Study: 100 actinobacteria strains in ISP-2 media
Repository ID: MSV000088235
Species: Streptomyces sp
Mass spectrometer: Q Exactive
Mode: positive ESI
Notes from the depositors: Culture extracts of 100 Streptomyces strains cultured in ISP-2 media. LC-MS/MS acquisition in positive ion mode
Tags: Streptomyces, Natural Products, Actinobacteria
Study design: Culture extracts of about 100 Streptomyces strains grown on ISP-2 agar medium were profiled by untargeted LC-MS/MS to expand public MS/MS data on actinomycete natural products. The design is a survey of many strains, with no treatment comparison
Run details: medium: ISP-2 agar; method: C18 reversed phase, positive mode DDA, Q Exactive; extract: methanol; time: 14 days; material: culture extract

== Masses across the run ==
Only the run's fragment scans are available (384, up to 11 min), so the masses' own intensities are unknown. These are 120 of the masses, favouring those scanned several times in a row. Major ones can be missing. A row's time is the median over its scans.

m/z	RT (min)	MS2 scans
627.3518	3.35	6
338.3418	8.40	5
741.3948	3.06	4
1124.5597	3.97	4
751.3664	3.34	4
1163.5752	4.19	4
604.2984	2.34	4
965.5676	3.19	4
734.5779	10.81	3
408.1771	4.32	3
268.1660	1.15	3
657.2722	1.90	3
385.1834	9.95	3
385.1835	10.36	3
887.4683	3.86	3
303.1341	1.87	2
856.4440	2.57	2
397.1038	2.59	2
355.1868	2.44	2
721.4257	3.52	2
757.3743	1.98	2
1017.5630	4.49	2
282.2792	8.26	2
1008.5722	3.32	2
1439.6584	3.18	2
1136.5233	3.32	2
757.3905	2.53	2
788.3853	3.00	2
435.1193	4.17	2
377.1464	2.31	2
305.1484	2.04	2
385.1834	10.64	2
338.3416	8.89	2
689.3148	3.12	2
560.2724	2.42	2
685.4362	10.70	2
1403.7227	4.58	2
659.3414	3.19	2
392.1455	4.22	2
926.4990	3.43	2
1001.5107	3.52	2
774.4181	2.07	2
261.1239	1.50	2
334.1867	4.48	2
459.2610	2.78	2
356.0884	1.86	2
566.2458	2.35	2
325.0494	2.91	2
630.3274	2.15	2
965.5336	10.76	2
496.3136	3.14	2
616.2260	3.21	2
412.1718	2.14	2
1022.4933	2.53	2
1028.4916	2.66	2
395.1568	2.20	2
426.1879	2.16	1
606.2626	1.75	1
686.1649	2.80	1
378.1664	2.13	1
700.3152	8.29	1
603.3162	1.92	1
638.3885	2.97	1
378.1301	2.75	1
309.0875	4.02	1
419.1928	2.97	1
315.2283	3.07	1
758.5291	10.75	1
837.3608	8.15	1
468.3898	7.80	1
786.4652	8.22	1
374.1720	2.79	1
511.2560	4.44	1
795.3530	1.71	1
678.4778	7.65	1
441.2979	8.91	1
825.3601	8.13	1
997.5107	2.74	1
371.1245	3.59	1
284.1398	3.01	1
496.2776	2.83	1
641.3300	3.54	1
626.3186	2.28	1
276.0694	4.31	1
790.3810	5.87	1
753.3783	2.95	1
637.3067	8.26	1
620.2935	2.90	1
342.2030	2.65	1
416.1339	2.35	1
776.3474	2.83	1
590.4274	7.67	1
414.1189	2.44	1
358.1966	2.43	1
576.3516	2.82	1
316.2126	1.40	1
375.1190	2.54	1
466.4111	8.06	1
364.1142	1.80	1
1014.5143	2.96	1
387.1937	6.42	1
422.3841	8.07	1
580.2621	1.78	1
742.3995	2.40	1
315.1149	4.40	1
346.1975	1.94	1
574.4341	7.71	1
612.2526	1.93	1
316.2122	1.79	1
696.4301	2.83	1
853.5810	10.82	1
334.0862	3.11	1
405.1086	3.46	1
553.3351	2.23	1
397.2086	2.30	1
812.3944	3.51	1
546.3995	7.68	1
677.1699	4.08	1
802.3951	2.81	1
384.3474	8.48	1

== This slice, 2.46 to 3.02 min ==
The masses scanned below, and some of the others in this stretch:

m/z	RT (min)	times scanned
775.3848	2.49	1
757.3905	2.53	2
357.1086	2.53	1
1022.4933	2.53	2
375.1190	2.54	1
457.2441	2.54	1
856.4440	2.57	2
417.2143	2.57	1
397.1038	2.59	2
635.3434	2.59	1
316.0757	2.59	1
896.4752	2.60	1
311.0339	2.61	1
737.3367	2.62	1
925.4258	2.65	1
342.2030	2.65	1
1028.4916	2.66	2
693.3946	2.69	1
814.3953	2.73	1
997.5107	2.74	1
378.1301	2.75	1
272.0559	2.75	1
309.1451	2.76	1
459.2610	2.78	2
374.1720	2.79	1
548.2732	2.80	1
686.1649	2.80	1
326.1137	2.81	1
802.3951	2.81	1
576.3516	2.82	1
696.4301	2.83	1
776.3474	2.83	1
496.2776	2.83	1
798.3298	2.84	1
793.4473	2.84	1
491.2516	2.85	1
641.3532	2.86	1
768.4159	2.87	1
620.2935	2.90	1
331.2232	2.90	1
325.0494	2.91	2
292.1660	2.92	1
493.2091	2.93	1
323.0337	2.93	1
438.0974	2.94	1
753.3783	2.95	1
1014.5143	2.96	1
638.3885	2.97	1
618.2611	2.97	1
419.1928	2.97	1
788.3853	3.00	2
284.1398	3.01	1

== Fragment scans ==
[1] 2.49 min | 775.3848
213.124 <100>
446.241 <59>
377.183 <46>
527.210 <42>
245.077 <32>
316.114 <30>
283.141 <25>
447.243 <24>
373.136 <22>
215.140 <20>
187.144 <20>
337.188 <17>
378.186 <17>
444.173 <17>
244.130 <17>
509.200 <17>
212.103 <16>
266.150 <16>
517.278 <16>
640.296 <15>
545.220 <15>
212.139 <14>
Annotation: Formula: undetermined. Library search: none.

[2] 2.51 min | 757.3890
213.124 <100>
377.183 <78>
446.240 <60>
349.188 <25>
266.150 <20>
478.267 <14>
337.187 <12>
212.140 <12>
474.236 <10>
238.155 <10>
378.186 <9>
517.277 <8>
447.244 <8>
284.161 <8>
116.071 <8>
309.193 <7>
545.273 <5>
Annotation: By mass alone: 116.071 C5H10NO2+. Tentative formulas, best first: C40H57N2O12+, score 0.13. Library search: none.

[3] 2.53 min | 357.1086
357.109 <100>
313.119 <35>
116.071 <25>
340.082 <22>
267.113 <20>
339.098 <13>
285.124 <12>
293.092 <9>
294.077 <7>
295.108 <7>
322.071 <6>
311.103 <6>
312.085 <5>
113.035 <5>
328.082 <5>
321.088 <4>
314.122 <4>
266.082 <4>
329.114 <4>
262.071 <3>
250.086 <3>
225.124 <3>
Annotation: Likely formula C18H16N2O6 ([M+H]+, ion C18H17N2O6+).
Assigned peaks:
  m/z 357.109 precursor
  m/z 340.082 C18H14NO6+ loss of NH3
  m/z 339.098 C18H15N2O5+ loss of H2O
  m/z 329.114 C17H17N2O5+ loss of CO
  m/z 328.082 C17H14NO6+ loss of CH3N
  m/z 322.071 C18H12NO5+ loss of H2O + NH3
  m/z 321.088 C18H13N2O4+ loss of 2 H2O
  m/z 313.119 C17H17N2O4+ loss of CO2
  m/z 311.103 C17H15N2O4+ loss of CH2O2
  m/z 295.108 C17H15N2O3+ loss of CH2O3
  m/z 294.077 C17H12NO4+ loss of CH5NO2
  m/z 293.092 C17H13N2O3+ loss of CH2O2 + H2O
  m/z 285.124 C16H17N2O3+ loss of C2O3
  m/z 267.113 C16H15N2O2+ loss of C2H2O4
  m/z 266.082 C16H12NO3+ loss of C2H5NO3
  m/z 262.071 C13H12NO5+ loss of C5H5NO
  m/z 250.086 C16H12NO2+
  m/z 116.071 C5H10NO2+
  m/z 113.035 C4H5N2O2+
Chance of each structure for C18H16N2O6 [M+H]+:
  CCCCc1cc2c(=O)cc(C(=O)O)[nH]c2c2c(=O)cc(C(=O)O)[nH]c12, p=0.07
  minocromil, CCCc1c2nc(C(=O)O)cc(NC)c2cc2c(=O)cc(C(=O)O)oc12, p=0.07
  O=C(O)C1=NC(C(=O)O)CC(C=CN2c3ccccc3CC2C(=O)O)=C1 (in silico), p=0.04
  none of these, p=0.82

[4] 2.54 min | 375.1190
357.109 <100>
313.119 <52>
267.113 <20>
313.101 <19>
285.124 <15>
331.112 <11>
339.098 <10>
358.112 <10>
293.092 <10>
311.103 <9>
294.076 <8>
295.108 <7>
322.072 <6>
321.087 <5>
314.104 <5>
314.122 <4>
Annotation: Likely formula C18H18N2O7 ([M+H]+, ion C18H19N2O7+). Class: Carboxylic acids and derivatives.
Assigned peaks:
  m/z 357.109 C18H17N2O6+ loss of H2O
  m/z 339.098 C18H15N2O5+ loss of 2 H2O
  m/z 322.072 C18H12NO5+ loss of 2 H2O + NH3
  m/z 321.087 C18H13N2O4+ loss of 3 H2O
  m/z 313.119 C17H17N2O4+ loss of CH2O3
  m/z 311.103 C17H15N2O4+ loss of CH2O2 + H2O
  m/z 295.108 C17H15N2O3+ loss of CH4O4
  m/z 294.076 C17H12NO4+
  m/z 293.092 C17H13N2O3+
  m/z 285.124 C16H17N2O3+ loss of C2H2O4
  m/z 267.113 C16H15N2O2+

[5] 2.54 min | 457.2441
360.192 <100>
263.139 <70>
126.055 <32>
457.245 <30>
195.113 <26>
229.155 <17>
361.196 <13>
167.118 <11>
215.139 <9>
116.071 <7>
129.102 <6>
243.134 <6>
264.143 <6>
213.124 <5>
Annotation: Likely formula C24H32N4O5 ([M+H]+, ion C24H33N4O5+). Class: Polypeptides.
Assigned peaks:
  m/z 457.245 precursor
  m/z 360.192 C19H26N3O4+ loss of C5H7NO
  m/z 263.139 C14H19N2O3+
  m/z 243.134 C11H19N2O4+
  m/z 229.155 C11H21N2O3+
  m/z 215.139 C10H19N2O3+
  m/z 213.124 C10H17N2O3+
  m/z 195.113 C10H15N2O2+
  m/z 167.118 C9H15N2O+
  m/z 129.102 C6H13N2O+
  m/z 126.055 C6H8NO2+
  m/z 116.071 C5H10NO2+
Chance of each structure for C24H32N4O5 [M+H]+:
  O=C(O)C(Cc1ccccc1)NC(=O)C1CCCN1C(=O)C1CCCN1C(=O)C1CCCN1 (in silico), p=0.21
  none of these, p=0.79

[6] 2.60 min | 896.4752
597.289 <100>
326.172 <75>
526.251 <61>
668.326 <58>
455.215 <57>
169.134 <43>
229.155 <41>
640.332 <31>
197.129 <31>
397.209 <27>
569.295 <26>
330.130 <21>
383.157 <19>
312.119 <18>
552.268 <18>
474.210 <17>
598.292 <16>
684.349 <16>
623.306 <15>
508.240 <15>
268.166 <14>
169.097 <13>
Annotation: By mass alone: 169.134 C9H17N2O+. Formula: undetermined. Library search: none.

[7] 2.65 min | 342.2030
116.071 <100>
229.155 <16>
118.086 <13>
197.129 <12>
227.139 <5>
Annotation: By mass alone: 118.086 C5H12NO2+, 116.071 C5H10NO2+. Tentative formulas, best first: C16H28N3O5+, score 0.41. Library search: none.

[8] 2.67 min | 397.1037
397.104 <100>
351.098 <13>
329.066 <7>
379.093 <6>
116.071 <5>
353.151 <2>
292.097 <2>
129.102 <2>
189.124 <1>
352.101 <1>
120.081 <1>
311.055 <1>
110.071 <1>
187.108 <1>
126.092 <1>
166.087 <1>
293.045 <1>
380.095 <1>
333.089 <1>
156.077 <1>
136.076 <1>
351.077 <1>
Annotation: Precursor loses H2O to 379.093, CH2O2 to 351.098. By mass alone: 129.102 C6H13N2O+, 126.092 C7H12NO+, 120.081 C8H10N+, 116.071 C5H10NO2+. Tentative formulas, best first: C17H18FN2O8+, score 0.34. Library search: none.

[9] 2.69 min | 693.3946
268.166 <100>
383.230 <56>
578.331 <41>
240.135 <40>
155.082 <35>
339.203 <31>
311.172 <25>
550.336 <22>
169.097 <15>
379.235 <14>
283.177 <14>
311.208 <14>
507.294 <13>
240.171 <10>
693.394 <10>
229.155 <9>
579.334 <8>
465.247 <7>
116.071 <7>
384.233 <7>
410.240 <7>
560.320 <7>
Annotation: By mass alone: 155.082 C7H11N2O2+, 116.071 C5H10NO2+. Formula: undetermined. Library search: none.

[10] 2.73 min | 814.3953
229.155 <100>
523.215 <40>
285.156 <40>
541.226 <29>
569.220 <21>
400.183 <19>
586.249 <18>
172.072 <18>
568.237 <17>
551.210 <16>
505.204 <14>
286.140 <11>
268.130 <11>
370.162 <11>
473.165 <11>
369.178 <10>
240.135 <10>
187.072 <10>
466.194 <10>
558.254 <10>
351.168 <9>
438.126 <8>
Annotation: Formula: undetermined. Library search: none.

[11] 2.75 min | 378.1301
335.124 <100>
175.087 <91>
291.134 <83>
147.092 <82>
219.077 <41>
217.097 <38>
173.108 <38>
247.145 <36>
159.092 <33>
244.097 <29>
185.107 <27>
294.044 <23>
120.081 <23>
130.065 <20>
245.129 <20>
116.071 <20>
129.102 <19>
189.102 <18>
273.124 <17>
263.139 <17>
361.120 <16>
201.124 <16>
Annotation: Ion formula C17H20N3O7+; adduct and structure open. Another ion of the same compound would help confirm this.
Assigned peaks:
  m/z 335.124 C16H19N2O6+ loss of HNCO
  m/z 291.134 C15H19N2O4+ loss of C2HNO3
  m/z 273.124 C15H17N2O3+
  m/z 263.139 C14H19N2O3+
  m/z 247.145 C14H19N2O2+
  m/z 245.129 C14H17N2O2+
  m/z 244.097 C14H14NO3+
  m/z 219.077 C11H11N2O3+
  m/z 217.097 C12H13N2O2+
  m/z 189.102 C11H13N2O+
  m/z 185.107 C12H13N2+
  m/z 175.087 C10H11N2O+
  m/z 173.108 C11H13N2+
  m/z 159.092 C10H11N2+
  m/z 147.092 C9H11N2+
  m/z 130.065 C9H8N+
  m/z 129.102 C6H13N2O+
  m/z 120.081 C8H10N+
  m/z 116.071 C5H10NO2+

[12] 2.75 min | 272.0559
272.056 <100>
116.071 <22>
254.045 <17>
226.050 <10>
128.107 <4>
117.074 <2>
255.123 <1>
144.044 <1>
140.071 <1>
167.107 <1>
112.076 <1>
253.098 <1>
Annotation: Ion formula probably C9H13F3NO3S+.
Assigned peaks:
  m/z 272.056 precursor
  m/z 254.045 C9H11F3NO2S+ loss of H2O
  m/z 226.050 C8H11F3NOS+ loss of CH2O2
  m/z 140.071 C7H10NO2+
  m/z 116.071 C5H10NO2+
  m/z 112.076 C6H10NO+
Chance of each structure for C9H12F3NO3S [M+H]+:
  O=C(O)C1CCCN1C(=O)C(CS)C(F)(F)F, p=0.38
  O=C(O)C1CCCN1C(=O)CC(S)C(F)(F)F, p=0.05
  none of these, p=0.57

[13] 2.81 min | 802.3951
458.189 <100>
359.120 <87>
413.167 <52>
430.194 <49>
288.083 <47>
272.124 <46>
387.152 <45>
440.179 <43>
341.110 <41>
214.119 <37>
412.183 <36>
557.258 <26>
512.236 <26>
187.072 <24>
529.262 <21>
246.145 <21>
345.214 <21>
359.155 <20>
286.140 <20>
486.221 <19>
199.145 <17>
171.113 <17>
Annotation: Formula: undetermined. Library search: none.

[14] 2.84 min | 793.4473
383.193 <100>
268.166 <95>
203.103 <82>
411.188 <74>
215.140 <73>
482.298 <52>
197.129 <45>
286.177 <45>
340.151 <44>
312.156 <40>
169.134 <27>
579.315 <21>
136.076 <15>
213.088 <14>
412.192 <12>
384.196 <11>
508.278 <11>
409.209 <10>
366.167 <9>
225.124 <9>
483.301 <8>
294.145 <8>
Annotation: By mass alone: 169.134 C9H17N2O+, 136.076 C8H10NO+. Possible markers: 136.076 (tyrosine immonium). Formula: undetermined. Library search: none.

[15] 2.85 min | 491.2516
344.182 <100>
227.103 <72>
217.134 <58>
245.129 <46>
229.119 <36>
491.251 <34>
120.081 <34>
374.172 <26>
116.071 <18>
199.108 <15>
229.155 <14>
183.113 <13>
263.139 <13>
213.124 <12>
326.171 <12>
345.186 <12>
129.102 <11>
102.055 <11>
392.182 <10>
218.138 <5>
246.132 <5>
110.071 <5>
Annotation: Likely formula C24H34N4O7 ([M+H]+, ion C24H35N4O7+). Class: Polypeptides.
Assigned peaks:
  m/z 491.251 precursor
  m/z 392.182 C19H26N3O6+ loss of C5H9NO
  m/z 374.172 C19H24N3O5+
  m/z 344.182 C15H26N3O6+
  m/z 326.171 C15H24N3O5+
  m/z 263.139 C14H19N2O3+
  m/z 245.129 C14H17N2O2+
  m/z 229.155 C11H21N2O3+
  m/z 229.119 C10H17N2O4+
  m/z 227.103 C10H15N2O4+
  m/z 217.134 C13H17N2O+
  m/z 213.124 C10H17N2O3+
  m/z 199.108 C9H15N2O3+
  m/z 183.113 C9H15N2O2+
  m/z 129.102 C6H13N2O+
  m/z 120.081 C8H10N+
  m/z 116.071 C5H10NO2+
  m/z 110.071 C5H8N3+
  m/z 102.055 C4H8NO2+
Chance of each structure for C24H34N4O7 [M+H]+:
  CC(C)C(NC(=O)C(CCC(=O)O)NC(=O)C1CCCN1C(=O)C(N)Cc1ccccc1)C(=O)O (in silico), p=0.23
  none of these, p=0.77

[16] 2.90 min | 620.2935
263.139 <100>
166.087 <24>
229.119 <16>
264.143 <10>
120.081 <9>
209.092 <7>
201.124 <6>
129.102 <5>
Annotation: Ion formula C29H42N5O10+; adduct and structure open.
Assigned peaks:
  m/z 263.139 C14H19N2O3+
  m/z 229.119 C10H17N2O4+
  m/z 209.092 C10H13N2O3+
  m/z 201.124 C9H17N2O3+
  m/z 166.087 C9H12NO2+
  m/z 129.102 C6H13N2O+
  m/z 120.081 C8H10N+

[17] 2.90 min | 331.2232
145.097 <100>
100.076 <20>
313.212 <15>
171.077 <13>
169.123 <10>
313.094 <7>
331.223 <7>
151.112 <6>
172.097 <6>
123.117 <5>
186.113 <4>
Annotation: Likely formula C16H30N2O5 ([M+H]+, ion C16H31N2O5+). Class: Carboxylic acids and derivatives.
Assigned peaks:
  m/z 331.223 precursor
  m/z 313.212 C16H29N2O4+ loss of H2O
  m/z 186.113 C9H16NO3+
  m/z 172.097 C8H14NO3+
  m/z 171.077 C7H11N2O3+
  m/z 169.123 C10H17O2+
  m/z 151.112 C10H15O+
  m/z 145.097 C6H13N2O2+
  m/z 123.117 C9H15+
  m/z 100.076 C5H10NO+

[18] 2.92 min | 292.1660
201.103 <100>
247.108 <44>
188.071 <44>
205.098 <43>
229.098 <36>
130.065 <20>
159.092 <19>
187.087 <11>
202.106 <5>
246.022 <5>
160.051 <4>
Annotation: Likely formula C15H18N2O3 ([M+NH4]+, ion C15H22N3O3+). Class: Carboxylic acids and derivatives.
Assigned peaks:
  m/z 247.108 C13H15N2O3+ loss of C2H7N
  m/z 229.098 C13H13N2O2+
  m/z 205.098 C11H13N2O2+ loss of C4H9NO
  m/z 201.103 C12H13N2O+ loss of C3H9NO2
  m/z 188.071 C11H10NO2+
  m/z 187.087 C11H11N2O+
  m/z 160.051 C8H6N3O+
  m/z 159.092 C10H11N2+
  m/z 130.065 C9H8N+

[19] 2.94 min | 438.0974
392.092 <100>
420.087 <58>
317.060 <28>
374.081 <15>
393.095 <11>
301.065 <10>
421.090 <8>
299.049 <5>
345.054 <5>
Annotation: Precursor loses H2O to 420.087, CH2O2 to 392.092, CH2O2 + H2O to 374.081. Tentative formulas, best first: C18H20N3O8S+, score 0.78. If right, neutral C18H19N3O8S, [M+H]+. If C18H20N3O8S+: assigned ions: 420.087 C18H18N3O7S+, 392.092 C17H18N3O6S+, 374.081 C17H16N3O5S+, 345.054 C16H13N2O5S+, 317.060 C15H13N2O4S+, 301.065 C15H13N2O3S+, 299.049 C15H11N2O3S+. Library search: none.

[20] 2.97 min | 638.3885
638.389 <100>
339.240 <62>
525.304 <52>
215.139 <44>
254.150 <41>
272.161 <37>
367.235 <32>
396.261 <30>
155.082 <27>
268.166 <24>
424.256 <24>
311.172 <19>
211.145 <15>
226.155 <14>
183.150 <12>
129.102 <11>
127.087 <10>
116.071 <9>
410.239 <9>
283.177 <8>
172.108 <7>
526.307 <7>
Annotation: Ion formula probably C30H52N7O8+.
Assigned peaks:
  m/z 638.389 precursor
  m/z 525.304 C24H41N6O7+
  m/z 424.256 C20H34N5O5+
  m/z 410.239 C19H32N5O5+
  m/z 339.240 C17H31N4O3+
  m/z 268.166 C13H22N3O3+
  m/z 254.150 C12H20N3O3+
  m/z 226.155 C11H20N3O2+
  m/z 215.139 C10H19N2O3+
  m/z 211.145 C11H19N2O2+
  m/z 183.150 C10H19N2O+
  m/z 172.108 C7H14N3O2+
  m/z 155.082 C7H11N2O2+
  m/z 129.102 C6H13N2O+
  m/z 127.087 C6H11N2O+
  m/z 116.071 C5H10NO2+

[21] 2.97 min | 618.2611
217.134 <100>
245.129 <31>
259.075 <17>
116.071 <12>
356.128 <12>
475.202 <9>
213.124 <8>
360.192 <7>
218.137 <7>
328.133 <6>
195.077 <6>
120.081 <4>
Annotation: Likely formula C29H39N5O8S ([M+H]+, ion C29H40N5O8S+). A better scan would help confirm this.
Assigned peaks:
  m/z 475.202 C23H31N4O5S+
  m/z 356.128 C15H22N3O5S+
  m/z 245.129 C14H17N2O2+
  m/z 217.134 C13H17N2O+
  m/z 213.124 C10H17N2O3+
  m/z 195.077 C9H11N2O3+
  m/z 120.081 C8H10N+
  m/z 116.071 C5H10NO2+

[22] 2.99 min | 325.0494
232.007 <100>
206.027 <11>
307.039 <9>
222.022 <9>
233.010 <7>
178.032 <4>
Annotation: Likely formula C13H12N2O6S ([M+H]+, ion C13H13N2O6S+). Class: Carboxylic acids and derivatives.
Assigned peaks:
  m/z 307.039 C13H11N2O5S+ loss of H2O
  m/z 232.007 C11H6NO3S+ loss of C2H7NO3
  m/z 222.022 C10H8NO3S+
  m/z 206.027 C10H8NO2S+
  m/z 178.032 C9H8NOS+

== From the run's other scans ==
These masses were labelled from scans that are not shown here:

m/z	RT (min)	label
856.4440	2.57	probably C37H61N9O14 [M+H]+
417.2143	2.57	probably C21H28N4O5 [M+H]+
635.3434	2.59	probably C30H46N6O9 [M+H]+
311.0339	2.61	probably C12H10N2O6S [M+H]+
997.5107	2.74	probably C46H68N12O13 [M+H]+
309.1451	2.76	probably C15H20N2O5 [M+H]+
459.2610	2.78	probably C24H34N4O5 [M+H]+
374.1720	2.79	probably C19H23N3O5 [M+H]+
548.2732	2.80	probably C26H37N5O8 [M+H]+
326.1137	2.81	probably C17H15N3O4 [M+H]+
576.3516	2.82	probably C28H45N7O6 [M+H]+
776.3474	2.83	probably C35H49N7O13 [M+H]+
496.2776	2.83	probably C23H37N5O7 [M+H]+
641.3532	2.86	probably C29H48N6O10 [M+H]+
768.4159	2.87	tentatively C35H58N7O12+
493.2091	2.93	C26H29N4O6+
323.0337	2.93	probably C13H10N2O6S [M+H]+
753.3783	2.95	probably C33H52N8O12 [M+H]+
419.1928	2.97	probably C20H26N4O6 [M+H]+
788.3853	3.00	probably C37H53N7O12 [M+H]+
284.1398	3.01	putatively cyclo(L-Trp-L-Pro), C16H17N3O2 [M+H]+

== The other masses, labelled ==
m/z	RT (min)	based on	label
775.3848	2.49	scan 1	no label
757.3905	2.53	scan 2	no label
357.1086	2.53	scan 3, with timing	probably [M+H-H2O]+ of the molecule that gives 375.1190 (C18H18N2O7)
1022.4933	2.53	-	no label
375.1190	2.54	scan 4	probably C18H18N2O7 [M+H]+
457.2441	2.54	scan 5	probably C24H32N4O5 [M+H]+
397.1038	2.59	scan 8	no label
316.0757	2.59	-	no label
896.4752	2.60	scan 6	no label
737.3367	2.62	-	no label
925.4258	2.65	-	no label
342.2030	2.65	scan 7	no label
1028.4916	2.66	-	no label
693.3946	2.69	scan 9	no label
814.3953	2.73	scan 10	no label
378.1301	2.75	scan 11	probably C17H20N3O7+
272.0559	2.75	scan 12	tentatively C9H13F3NO3S+
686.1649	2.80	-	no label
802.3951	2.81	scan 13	no label
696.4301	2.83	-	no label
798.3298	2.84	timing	probably [M+Na]+ of the molecule that gives 776.3474 (C35H49N7O13)
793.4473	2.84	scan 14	no label
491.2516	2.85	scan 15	probably C24H34N4O7 [M+H]+
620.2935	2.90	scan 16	C29H42N5O10+
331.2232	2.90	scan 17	probably C16H30N2O5 [M+H]+
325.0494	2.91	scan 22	probably C13H12N2O6S [M+H]+
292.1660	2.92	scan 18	probably C15H18N2O3 [M+NH4]+
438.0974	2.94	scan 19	no label
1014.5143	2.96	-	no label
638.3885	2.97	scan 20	tentatively C30H52N7O8+
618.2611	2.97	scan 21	probably C29H39N5O8S [M+H]+

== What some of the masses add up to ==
- At 2.54 min, 2 masses probably come from one molecule, C18H18N2O7: 375.1190 [M+H]+ and 357.1086 [M+H-H2O]+.
- At 2.83 min, 2 masses probably come from one molecule, C35H49N7O13: 776.3474 [M+H]+ and 798.3298 [M+Na]+.